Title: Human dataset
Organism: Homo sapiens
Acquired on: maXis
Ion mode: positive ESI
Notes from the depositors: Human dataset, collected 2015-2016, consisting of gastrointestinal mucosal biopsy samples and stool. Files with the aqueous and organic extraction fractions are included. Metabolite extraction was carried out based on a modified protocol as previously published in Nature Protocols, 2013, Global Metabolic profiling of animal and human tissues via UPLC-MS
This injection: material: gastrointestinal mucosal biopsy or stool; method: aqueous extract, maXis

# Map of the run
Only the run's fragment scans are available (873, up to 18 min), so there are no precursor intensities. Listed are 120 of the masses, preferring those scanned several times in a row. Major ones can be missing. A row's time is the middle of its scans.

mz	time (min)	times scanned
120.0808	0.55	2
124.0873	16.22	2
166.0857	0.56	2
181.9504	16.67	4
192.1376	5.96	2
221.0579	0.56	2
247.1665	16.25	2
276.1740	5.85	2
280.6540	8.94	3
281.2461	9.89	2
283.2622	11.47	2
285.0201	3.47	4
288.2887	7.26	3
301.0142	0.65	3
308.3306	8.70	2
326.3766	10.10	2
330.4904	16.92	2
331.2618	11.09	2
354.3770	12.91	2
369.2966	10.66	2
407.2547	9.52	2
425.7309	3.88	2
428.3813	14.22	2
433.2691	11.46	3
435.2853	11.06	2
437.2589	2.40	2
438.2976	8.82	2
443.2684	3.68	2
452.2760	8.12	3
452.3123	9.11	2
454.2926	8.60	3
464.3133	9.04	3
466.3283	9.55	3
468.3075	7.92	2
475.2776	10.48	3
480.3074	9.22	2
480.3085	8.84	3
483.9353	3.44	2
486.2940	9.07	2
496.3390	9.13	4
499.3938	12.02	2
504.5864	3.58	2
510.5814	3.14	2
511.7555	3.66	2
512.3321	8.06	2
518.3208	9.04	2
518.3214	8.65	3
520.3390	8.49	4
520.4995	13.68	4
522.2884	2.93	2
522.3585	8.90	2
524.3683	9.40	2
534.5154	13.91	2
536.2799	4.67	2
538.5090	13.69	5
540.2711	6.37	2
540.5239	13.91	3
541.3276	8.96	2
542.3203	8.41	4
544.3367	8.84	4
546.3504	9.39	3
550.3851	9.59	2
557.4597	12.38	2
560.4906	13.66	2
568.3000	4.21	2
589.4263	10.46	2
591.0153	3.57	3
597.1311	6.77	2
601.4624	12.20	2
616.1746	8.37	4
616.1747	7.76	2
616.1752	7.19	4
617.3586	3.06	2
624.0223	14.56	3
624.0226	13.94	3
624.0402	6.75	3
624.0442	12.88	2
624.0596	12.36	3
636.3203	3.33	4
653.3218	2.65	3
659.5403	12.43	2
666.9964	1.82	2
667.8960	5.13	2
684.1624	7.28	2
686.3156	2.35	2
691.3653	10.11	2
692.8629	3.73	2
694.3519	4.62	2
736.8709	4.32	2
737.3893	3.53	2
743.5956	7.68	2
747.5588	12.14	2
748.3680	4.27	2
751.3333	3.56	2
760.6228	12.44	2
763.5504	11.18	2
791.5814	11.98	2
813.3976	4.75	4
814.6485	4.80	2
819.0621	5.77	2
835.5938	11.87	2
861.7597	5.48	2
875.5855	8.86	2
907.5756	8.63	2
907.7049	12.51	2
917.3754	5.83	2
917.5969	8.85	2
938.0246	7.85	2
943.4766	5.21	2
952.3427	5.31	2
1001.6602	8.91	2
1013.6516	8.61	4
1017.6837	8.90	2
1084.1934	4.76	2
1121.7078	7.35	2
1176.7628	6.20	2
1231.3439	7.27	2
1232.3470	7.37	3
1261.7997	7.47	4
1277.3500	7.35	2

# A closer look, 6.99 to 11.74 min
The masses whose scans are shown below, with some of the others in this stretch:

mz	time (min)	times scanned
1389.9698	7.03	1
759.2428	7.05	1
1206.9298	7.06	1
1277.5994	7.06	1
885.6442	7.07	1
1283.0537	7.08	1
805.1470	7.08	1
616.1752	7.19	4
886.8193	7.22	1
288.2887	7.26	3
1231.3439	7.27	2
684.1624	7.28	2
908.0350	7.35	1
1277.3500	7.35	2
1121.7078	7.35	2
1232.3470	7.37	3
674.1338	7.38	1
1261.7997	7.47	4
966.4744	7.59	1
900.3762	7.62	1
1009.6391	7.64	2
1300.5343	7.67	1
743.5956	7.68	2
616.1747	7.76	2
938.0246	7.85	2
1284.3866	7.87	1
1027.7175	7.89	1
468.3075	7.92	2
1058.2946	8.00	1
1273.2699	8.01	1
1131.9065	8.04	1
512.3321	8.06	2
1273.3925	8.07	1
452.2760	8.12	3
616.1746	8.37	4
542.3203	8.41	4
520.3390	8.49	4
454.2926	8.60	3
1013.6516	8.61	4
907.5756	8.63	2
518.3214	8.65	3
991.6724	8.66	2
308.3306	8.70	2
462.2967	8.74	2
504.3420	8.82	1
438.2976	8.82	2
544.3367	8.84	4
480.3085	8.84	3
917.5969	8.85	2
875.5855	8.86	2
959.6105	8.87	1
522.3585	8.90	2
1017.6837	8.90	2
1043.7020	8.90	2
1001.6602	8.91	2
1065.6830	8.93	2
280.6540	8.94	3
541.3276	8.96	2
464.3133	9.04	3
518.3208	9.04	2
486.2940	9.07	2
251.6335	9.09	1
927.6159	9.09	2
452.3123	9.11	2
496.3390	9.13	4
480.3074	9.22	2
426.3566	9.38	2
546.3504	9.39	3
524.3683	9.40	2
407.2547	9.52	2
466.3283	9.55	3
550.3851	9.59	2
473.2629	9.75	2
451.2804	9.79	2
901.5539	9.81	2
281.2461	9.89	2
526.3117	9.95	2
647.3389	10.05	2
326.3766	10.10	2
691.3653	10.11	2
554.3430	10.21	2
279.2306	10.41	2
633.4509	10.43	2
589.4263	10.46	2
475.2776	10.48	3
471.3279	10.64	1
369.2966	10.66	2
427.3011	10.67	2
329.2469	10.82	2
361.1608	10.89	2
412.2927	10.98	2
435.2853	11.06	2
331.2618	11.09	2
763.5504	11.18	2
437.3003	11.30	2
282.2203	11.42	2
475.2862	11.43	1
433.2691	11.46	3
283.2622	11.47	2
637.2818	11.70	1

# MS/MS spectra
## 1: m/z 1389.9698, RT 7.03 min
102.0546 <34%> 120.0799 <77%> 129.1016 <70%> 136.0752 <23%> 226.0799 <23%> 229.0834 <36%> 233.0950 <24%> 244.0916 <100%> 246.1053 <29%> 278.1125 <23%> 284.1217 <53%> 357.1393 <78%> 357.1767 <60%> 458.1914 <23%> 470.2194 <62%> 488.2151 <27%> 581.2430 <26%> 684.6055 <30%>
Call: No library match. No formula scored well. Small ions: 102.0546 C4H8NO2+.

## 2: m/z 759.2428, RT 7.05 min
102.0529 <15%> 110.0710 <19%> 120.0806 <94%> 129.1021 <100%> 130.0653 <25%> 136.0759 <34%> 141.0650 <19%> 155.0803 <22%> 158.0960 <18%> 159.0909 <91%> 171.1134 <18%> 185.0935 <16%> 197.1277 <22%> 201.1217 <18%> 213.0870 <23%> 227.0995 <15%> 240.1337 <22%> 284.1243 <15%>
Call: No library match. No formula scored well. Small ions: 159.0909 C10H11N2+, 158.0960 C11H12N+, 141.0650 C6H9N2O2+, 136.0759 C8H10NO+, 130.0653 C9H8N+. Commonly read as 159.0909 (tryptophan immonium), 136.0759 (tyrosine immonium), 130.0653 (indole methylene), though other structures fit.

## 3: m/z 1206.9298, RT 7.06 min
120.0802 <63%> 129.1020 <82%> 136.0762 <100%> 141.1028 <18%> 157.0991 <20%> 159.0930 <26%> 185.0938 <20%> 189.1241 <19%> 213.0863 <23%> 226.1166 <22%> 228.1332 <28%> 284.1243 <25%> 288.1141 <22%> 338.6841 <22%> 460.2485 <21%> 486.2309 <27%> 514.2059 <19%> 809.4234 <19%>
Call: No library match. No formula scored well. Small ions: 136.0762 C8H10NO+. Commonly read as 136.0762 (tyrosine immonium), though other structures fit.

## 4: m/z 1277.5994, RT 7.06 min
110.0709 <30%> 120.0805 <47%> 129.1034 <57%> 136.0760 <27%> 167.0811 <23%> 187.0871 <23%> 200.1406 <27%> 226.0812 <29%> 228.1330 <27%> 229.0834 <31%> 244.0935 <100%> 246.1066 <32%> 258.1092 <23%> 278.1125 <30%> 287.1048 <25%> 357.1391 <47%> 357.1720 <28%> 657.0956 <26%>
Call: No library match. No formula scored well. Small ions: 136.0760 C8H10NO+. Commonly read as 136.0760 (tyrosine immonium), though other structures fit.

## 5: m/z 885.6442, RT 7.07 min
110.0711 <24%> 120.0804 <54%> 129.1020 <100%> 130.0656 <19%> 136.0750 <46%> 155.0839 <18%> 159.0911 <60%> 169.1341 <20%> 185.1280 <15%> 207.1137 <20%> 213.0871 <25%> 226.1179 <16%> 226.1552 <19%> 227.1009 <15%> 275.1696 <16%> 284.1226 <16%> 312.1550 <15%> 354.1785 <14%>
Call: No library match. No formula scored well. Small ions: 159.0911 C10H11N2+. Commonly read as 159.0911 (tryptophan immonium), though other structures fit.

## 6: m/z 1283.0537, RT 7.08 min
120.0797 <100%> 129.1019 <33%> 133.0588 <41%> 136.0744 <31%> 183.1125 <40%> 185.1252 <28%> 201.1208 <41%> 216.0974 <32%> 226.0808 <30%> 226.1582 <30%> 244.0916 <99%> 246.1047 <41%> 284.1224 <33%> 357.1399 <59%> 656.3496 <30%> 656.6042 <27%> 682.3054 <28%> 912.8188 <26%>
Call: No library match. No formula scored well.

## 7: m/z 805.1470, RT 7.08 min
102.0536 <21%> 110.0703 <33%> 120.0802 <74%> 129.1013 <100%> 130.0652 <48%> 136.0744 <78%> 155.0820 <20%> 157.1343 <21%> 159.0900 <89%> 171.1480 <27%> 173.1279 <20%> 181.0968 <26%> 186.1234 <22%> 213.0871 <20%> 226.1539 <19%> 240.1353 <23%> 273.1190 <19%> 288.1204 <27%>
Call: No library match. No formula scored well. Small ions: 130.0652 C9H8N+, 110.0703 C5H8N3+, 102.0536 C4H8NO2+. Commonly read as 130.0652 (indole methylene), 110.0703 (histidine immonium), though other structures fit.

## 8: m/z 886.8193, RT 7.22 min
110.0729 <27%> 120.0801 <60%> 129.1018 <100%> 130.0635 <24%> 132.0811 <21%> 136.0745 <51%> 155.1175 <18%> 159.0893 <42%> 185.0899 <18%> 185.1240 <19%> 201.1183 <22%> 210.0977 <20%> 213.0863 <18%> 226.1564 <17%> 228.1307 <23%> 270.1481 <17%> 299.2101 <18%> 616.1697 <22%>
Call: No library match. No formula scored well. Small ions: 155.1175 C8H15N2O+, 132.0811 C9H10N+.

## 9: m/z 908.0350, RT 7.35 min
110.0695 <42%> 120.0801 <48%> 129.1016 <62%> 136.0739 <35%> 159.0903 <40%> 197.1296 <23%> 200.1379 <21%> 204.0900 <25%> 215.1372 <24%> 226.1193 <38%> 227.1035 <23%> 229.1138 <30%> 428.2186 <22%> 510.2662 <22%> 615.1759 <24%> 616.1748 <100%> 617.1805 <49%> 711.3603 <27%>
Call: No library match. No formula scored well. Small ions: 159.0903 C10H11N2+. Commonly read as 159.0903 (tryptophan immonium), though other structures fit.

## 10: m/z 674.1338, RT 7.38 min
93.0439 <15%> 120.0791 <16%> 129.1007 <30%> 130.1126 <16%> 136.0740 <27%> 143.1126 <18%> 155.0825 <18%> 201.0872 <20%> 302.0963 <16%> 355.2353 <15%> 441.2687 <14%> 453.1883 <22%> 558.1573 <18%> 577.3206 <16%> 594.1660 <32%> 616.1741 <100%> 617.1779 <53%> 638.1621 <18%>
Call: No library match. No formula scored well. Mass differences fit HPO3 to 594.1660. Small ions: 93.0439 C5H5N2+.

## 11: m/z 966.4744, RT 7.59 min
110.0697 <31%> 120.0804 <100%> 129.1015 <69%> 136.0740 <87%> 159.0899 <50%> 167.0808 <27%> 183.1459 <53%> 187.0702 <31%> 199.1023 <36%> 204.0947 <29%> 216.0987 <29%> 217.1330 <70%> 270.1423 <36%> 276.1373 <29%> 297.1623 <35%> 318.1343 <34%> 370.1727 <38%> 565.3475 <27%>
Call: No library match. No formula scored well.

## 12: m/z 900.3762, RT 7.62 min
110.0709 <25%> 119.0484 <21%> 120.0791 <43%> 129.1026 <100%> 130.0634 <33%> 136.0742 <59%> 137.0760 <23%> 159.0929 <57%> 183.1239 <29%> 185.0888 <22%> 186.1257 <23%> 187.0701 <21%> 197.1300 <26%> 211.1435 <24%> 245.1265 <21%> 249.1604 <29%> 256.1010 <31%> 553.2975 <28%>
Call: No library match. No formula scored well.

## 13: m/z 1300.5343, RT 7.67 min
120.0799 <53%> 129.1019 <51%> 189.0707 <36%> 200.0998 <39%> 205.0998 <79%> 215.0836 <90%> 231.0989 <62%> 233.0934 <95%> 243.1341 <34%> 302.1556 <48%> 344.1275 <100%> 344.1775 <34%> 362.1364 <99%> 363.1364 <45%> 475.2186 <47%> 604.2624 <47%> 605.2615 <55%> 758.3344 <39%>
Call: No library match. No formula scored well.

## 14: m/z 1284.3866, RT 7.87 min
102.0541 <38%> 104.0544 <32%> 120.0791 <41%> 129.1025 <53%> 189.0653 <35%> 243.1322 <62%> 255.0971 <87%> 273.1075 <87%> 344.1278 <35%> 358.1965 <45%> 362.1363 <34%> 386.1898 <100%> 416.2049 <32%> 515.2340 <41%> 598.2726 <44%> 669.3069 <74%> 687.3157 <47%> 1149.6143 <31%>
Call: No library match. No formula scored well. Small ions: 102.0541 C4H8NO2+.

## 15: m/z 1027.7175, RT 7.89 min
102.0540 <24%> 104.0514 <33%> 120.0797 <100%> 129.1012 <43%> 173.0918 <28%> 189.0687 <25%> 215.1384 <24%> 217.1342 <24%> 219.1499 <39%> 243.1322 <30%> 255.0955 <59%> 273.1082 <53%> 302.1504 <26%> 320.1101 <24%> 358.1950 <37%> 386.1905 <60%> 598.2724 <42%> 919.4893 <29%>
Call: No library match. No formula scored well. Small ions: 102.0540 C4H8NO2+.

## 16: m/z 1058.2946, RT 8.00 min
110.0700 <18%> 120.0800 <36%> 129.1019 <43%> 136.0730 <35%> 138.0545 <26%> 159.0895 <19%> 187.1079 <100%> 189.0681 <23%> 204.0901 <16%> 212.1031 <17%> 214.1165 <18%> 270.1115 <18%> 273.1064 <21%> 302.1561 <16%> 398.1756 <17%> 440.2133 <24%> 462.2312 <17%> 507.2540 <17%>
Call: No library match. No formula scored well. Small ions: 110.0700 C5H8N3+. Commonly read as 110.0700 (histidine immonium), though other structures fit.

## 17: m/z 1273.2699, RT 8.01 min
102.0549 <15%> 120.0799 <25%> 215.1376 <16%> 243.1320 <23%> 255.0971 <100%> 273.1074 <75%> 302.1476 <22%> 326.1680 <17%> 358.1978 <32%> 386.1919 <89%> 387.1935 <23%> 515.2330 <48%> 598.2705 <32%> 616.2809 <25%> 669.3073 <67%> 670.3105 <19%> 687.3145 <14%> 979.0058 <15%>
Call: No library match. No formula scored well. Small ions: 102.0549 C4H8NO2+.

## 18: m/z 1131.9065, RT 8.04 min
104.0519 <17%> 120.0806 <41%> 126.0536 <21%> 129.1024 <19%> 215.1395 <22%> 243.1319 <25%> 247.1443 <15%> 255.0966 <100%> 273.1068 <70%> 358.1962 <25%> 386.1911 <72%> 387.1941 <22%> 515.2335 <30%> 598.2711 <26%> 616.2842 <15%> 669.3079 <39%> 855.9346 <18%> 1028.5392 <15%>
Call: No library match. No formula scored well.

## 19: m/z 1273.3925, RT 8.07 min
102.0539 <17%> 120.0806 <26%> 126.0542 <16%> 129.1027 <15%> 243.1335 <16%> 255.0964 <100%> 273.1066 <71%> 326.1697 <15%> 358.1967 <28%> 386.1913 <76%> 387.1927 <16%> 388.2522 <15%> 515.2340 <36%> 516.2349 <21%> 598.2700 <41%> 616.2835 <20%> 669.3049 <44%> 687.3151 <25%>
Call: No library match. No formula scored well. Small ions: 102.0539 C4H8NO2+.

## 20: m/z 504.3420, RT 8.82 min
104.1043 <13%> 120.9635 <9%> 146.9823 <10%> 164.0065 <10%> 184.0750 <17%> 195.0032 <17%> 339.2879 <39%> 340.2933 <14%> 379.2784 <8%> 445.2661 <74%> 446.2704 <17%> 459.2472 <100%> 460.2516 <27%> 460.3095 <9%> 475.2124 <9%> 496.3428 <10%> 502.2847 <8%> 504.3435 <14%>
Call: Ion formula probably C24H52NNaO6P+. The call may need more than this one scan.

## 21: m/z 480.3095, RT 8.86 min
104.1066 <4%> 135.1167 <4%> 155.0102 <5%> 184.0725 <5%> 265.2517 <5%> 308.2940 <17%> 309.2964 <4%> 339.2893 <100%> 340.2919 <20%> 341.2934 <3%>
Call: Fragments are those of a lysophosphatidylethanolamine. Mass fits LPE 18:1, C23H46NO7P, as [M+H]+. Double-bond position and branching are not determined.
Annotated peaks: 339.2893: C21H39O3+ | 308.2940: C20H38NO+ | 265.2517: C18H33O+ | 155.0102: C3H8O5P+

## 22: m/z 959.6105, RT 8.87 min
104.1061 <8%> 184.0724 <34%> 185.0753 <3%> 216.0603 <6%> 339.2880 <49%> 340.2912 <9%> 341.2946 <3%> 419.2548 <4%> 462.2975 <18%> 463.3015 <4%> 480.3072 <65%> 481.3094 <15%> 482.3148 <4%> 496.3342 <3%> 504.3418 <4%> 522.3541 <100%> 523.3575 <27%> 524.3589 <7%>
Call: Appears at about the same time as scan 21, and the two masses fit one molecule, C23H46NO7P, as [M+H]+ there and [2M+H]+ here. The ion is then C46H93N2O14P2+.
Annotated peaks: 504.3418: C26H51NO6P+ | 339.2880: C21H39O3+ | 184.0724: C5H15NO4P+ | 104.1061: C5H14NO+

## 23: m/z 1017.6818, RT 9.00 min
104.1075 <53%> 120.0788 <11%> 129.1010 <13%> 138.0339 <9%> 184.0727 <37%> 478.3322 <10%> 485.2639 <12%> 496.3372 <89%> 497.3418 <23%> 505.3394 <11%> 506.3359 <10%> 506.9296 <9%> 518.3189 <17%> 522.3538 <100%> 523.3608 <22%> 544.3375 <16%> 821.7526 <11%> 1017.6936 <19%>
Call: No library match. No formula scored well. Small ions: 104.1075 C5H14NO+. Commonly read as 104.1075 (choline), though other structures fit.

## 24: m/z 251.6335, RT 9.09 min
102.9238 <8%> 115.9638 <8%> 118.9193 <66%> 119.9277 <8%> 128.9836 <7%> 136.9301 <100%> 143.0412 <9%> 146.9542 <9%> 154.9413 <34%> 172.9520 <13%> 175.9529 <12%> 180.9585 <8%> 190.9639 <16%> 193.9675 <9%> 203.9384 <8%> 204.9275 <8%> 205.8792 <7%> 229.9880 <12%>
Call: Reads as inorganic or metal-containing ion. Confidence 0.65.

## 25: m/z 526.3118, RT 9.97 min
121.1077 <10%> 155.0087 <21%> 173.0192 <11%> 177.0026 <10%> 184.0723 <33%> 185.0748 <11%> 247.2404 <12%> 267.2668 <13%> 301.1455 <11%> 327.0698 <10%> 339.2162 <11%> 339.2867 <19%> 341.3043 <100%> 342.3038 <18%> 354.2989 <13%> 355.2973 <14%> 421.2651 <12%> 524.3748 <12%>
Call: Probably LPS 18:0, C24H48NO9P, as [M+H]+. Confidence 0.78.
Annotated peaks: 354.2989: C21H40NO3+ | 341.3043: C21H41O3+ | 339.2867: C21H39O3+ | 267.2668: C18H35O+ | 247.2404: C18H31+ | 184.0723: C5H15NO4P+ | 173.0192: C3H10O6P+

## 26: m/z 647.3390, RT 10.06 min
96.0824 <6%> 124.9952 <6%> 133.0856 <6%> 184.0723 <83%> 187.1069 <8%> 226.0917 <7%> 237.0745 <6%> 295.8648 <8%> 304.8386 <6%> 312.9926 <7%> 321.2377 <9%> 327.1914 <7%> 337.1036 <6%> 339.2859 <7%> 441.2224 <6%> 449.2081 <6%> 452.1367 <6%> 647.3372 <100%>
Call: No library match. No formula scored well. Small ions: 133.0856 C6H13O3+.

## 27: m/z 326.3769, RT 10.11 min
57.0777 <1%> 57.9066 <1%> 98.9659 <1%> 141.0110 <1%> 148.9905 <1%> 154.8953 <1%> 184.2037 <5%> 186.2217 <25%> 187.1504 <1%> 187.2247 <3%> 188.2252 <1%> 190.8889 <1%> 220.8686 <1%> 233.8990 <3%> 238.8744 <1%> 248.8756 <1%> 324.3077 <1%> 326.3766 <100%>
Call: [M]+ of C22H48N; a weak lead is Didecyl-dimethylammonium, CCCCCCCCCC[N+](C)(C)CCCCCCCCCC or something close to it. Confidence 0.58. Likely class: Organonitrogen compounds.
Annotated peaks: 326.3766: precursor | 186.2217: C12H28N+

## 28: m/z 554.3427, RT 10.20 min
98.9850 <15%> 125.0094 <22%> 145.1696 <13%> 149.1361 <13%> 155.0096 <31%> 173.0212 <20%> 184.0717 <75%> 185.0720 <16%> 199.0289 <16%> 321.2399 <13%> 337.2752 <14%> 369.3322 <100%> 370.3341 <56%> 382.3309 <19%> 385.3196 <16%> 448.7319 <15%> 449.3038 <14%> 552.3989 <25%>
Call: Ion formula probably C26H53NO9P+. Confidence 0.51.
Annotated peaks: 449.3038: C23H46O6P+ | 382.3309: C23H44NO3+ | 337.2752: C24H35N+• | 184.0717: C5H15NO4P+ | 173.0212: C3H10O6P+ | 155.0096: C3H8O5P+ | 125.0094: C5H3NO3+•

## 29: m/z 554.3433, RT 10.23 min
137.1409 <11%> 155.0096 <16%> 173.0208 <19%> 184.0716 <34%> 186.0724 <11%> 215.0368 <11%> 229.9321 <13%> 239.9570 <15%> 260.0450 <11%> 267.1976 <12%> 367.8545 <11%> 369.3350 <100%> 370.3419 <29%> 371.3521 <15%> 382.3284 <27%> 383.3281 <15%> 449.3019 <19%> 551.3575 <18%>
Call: C26H53NO9P+; most likely C26H52NO9P as [M+H]+. No structure assigned. Confidence 0.72. Likely class: Glycerophospholipids.
Annotated peaks: 449.3019: C23H46O6P+ | 382.3284: C23H44NO3+ | 371.3521: C23H47O3+ | 369.3350: C23H45O3+ | 267.1976: C19H25N+• | 184.0716: C5H15NO4P+ | 173.0208: C3H10O6P+ | 155.0096: C3H8O5P+

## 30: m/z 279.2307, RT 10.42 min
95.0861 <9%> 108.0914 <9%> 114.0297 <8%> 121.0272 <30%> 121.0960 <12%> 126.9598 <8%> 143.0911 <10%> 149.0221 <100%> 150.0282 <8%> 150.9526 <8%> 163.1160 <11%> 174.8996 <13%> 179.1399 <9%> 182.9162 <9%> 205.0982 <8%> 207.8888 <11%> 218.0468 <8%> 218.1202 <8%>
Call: Ion formula probably C18H31O2+. Much of the strong signal is not assigned to this ion.

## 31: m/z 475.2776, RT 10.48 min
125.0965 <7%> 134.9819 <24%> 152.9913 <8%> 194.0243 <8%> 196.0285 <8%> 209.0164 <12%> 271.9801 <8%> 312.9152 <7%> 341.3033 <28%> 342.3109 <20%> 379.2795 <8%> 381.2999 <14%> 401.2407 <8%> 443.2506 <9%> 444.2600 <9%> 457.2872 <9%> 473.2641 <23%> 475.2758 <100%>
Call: Ion formula probably C22H45NaO7P+.

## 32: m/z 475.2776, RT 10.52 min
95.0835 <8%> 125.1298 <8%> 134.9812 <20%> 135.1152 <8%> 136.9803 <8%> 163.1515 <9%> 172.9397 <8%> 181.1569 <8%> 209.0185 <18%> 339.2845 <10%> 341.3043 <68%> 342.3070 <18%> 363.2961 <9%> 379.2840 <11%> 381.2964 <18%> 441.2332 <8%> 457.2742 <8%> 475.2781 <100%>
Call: C22H45NaO7P+; most likely C22H45O7P as [M+Na]+. No structure assigned. Confidence 0.76.
Ranked candidates for C22H45O7P [M+Na]+: CCCCCCCCCCCCCCCCCC(=O)OCC(O)COP(=O)(O)OC 0.46 | none of these 0.54
Annotated peaks: 475.2781: precursor | 381.2964: C21H42NaO4+ | 341.3043: C21H41O3+ | 339.2845: C19H40NaO3+ | 209.0185: C4H11NaO6P+ | 181.1569: C12H21O+ | 134.9812: CH5NaO4P+

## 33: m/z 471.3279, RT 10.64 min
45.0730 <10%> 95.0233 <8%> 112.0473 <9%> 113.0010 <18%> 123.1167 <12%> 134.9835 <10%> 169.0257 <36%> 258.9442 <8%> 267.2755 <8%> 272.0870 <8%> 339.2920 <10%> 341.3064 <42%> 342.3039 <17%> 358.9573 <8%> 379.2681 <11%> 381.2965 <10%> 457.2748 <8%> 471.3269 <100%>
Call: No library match. No formula scored well. Small ions: 123.1167 C9H15+, 95.0233 C4H3N2O+.

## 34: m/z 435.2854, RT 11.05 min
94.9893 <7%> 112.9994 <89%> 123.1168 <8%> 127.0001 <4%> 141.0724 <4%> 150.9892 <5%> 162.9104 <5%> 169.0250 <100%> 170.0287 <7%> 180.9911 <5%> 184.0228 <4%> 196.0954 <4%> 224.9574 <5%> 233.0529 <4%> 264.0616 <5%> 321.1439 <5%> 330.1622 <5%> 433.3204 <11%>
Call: Ion formula probably C22H44O6P+. Confidence 0.59.
Ranked candidates: CCCCCCCCCCCCCCCCCC(=O)OCC(O)COP(=O)(O)OC as [M+H-H2O]+ 0.23 | (4-octadecanoyloxy-3-oxobutyl)phosphonic acid, CCCCCCCCCCCCCCCCCC(=O)OCC(=O)CCP(=O)(O)O as [M+H]+ 0.12 | none of these 0.65
Annotated peaks: 321.1439: C14H26O6P+ | 169.0250: C4H10O5P+ | 123.1168: C9H15+ | 112.9994: CH6O4P+ | 94.9893: CH4O3P+

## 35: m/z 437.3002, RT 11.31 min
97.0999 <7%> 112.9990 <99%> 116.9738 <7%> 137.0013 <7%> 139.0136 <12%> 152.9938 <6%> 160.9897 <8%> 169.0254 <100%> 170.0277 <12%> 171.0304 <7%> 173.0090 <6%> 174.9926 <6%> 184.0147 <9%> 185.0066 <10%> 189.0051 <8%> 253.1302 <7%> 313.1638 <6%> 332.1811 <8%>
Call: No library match. Tentative formulas, best first: C22H46O6P+ 0.21. Small ions: 97.0999 C7H13+.

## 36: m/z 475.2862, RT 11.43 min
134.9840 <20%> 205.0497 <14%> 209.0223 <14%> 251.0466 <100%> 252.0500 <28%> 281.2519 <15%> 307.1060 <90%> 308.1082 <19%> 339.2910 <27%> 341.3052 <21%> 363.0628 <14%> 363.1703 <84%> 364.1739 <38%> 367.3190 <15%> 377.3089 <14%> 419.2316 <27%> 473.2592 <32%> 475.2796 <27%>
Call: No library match. No formula scored well. Mass differences fit H3PO4 to 377.3089.

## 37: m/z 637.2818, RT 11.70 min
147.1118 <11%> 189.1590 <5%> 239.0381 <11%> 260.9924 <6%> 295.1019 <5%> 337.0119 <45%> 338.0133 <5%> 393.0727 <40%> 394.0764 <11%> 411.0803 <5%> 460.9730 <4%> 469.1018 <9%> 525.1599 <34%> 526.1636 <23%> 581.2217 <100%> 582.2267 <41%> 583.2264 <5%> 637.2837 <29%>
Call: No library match. No formula scored well. Mass differences fit C4H8 to 581.2217. Small ions: 147.1118 C6H15N2O2+.

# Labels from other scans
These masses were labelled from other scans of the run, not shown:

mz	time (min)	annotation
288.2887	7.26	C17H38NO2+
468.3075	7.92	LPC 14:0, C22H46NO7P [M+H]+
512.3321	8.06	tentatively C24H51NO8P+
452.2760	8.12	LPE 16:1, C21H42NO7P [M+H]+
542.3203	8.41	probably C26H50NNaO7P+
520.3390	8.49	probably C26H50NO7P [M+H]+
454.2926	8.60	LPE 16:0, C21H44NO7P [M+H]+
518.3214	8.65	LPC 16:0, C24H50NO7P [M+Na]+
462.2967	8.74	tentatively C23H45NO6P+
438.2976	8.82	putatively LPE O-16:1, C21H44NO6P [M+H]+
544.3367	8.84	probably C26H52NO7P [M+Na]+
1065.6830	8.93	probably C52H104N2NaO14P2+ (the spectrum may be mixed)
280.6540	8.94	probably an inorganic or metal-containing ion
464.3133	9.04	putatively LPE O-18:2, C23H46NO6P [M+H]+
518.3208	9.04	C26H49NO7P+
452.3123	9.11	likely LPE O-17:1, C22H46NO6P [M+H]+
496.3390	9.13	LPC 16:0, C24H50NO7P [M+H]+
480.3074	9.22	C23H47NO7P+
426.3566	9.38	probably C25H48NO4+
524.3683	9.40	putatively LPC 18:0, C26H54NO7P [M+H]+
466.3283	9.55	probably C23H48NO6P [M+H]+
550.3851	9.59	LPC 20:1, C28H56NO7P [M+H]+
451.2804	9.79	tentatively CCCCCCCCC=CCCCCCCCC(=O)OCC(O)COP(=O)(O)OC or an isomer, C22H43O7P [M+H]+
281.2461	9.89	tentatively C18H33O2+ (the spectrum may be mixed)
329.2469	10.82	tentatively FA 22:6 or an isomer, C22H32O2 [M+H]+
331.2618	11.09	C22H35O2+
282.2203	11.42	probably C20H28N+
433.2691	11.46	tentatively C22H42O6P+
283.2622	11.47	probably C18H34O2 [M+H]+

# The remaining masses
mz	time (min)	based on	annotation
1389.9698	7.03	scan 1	not assigned
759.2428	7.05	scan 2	not assigned
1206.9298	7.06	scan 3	not assigned
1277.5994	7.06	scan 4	not assigned
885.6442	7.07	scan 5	not assigned
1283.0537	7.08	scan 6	not assigned
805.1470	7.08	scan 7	not assigned
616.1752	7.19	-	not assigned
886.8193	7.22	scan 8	not assigned
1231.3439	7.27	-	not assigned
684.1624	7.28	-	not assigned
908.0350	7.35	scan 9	not assigned
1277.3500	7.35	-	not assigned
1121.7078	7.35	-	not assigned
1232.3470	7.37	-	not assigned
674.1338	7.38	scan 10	not assigned
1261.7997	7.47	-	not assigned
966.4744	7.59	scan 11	not assigned
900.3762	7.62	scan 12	not assigned
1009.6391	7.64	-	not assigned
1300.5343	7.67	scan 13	not assigned
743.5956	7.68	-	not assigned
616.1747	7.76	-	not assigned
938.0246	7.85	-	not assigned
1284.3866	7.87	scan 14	not assigned
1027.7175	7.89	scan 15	not assigned
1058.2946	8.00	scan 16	not assigned
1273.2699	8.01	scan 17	not assigned
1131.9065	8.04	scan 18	not assigned
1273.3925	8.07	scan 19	not assigned
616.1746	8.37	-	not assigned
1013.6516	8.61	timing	probably [2M+Na]+ of the molecule that gives 518.3214 (LPC 16:0)
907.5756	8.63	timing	probably [2M+H]+ of the molecule that gives 454.2926 (LPE 16:0)
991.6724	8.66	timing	probably [2M+H]+ of the molecule that gives 518.3214 (LPC 16:0)
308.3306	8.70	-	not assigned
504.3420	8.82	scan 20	tentatively C24H52NNaO6P+
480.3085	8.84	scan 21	LPE 18:1, C23H46NO7P [M+H]+
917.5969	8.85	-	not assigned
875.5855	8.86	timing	probably [2M+H]+ of the molecule that gives 438.2976 (putatively LPE O-16:1)
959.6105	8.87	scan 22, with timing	probably [2M+H]+ of the molecule that gives 480.3085 (LPE 18:1)
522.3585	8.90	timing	probably [M+H]+ of the molecule that gives 544.3367 (C26H52NO7P)
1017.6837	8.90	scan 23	not assigned
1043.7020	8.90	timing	probably [2M+H]+ of the molecule that gives 544.3367 (C26H52NO7P)
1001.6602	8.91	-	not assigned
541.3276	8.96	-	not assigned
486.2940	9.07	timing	probably [M+Na]+ of the molecule that gives 464.3133 (putatively LPE O-18:2)
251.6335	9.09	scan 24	probably an inorganic or metal-containing ion
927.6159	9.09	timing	probably [2M+H]+ of the molecule that gives 464.3133 (putatively LPE O-18:2)
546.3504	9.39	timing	probably [M+Na]+ of the molecule that gives 524.3683 (putatively LPC 18:0)
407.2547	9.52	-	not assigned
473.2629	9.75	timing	probably [M+Na]+ of the molecule that gives 451.2804 (tentatively CCCCCCCCC=CCCCCCCCC(=O)OCC(O)COP(=O)(O)OC or an isomer)
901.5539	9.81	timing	probably [2M+H]+ of the molecule that gives 451.2804 (tentatively CCCCCCCCC=CCCCCCCCC(=O)OCC(O)COP(=O)(O)OC or an isomer)
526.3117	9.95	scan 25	likely LPS 18:0, C24H48NO9P [M+H]+
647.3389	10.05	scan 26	not assigned
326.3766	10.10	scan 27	tentatively Didecyl-dimethylammonium or an isomer, C22H48N [M]+, usually a lab contaminant
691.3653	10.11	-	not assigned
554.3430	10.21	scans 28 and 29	probably C26H52NO9P [M+H]+
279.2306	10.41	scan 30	tentatively C18H31O2+ (the spectrum may be mixed)
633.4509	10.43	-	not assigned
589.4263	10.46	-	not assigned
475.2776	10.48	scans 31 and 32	probably C22H45O7P [M+Na]+
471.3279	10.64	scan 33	not assigned
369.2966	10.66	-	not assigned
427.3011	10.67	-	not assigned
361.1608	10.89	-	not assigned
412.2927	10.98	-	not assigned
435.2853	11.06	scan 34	tentatively C22H44O6P+
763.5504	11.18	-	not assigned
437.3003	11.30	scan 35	not assigned
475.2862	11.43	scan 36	not assigned
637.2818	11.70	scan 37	not assigned

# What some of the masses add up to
- At 8.60 min, 2 masses probably come from one molecule, LPE 16:0 (C21H44NO7P): 454.2926 [M+H]+ and 907.5756 [2M+H]+.
- At 8.65 min, 3 masses probably come from one molecule, LPC 16:0 (C24H50NO7P): 518.3214 [M+Na]+, 991.6724 [2M+H]+ and 1013.6516 [2M+Na]+.
- At 8.82 min, 2 masses probably come from one molecule, putatively LPE O-16:1 (C21H44NO6P): 438.2976 [M+H]+ and 875.5855 [2M+H]+.
- At 8.84 min, 3 masses probably come from one molecule, C26H52NO7P: 544.3367 [M+Na]+, 522.3585 [M+H]+ and 1043.7020 [2M+H]+.
- At 8.84 min, 2 masses probably come from one molecule, LPE 18:1 (C23H46NO7P): 480.3085 [M+H]+ and 959.6105 [2M+H]+.
- At 9.04 min, 3 masses probably come from one molecule, putatively LPE O-18:2 (C23H46NO6P): 464.3133 [M+H]+, 486.2940 [M+Na]+ and 927.6159 [2M+H]+.
- At 9.40 min, 2 masses probably come from one molecule, putatively LPC 18:0 (C26H54NO7P): 524.3683 [M+H]+ and 546.3504 [M+Na]+.
- At 9.79 min, 3 masses probably come from one molecule, tentatively CCCCCCCCC=CCCCCCCCC(=O)OCC(O)COP(=O)(O)OC or an isomer (C22H43O7P): 451.2804 [M+H]+, 473.2629 [M+Na]+ and 901.5539 [2M+H]+.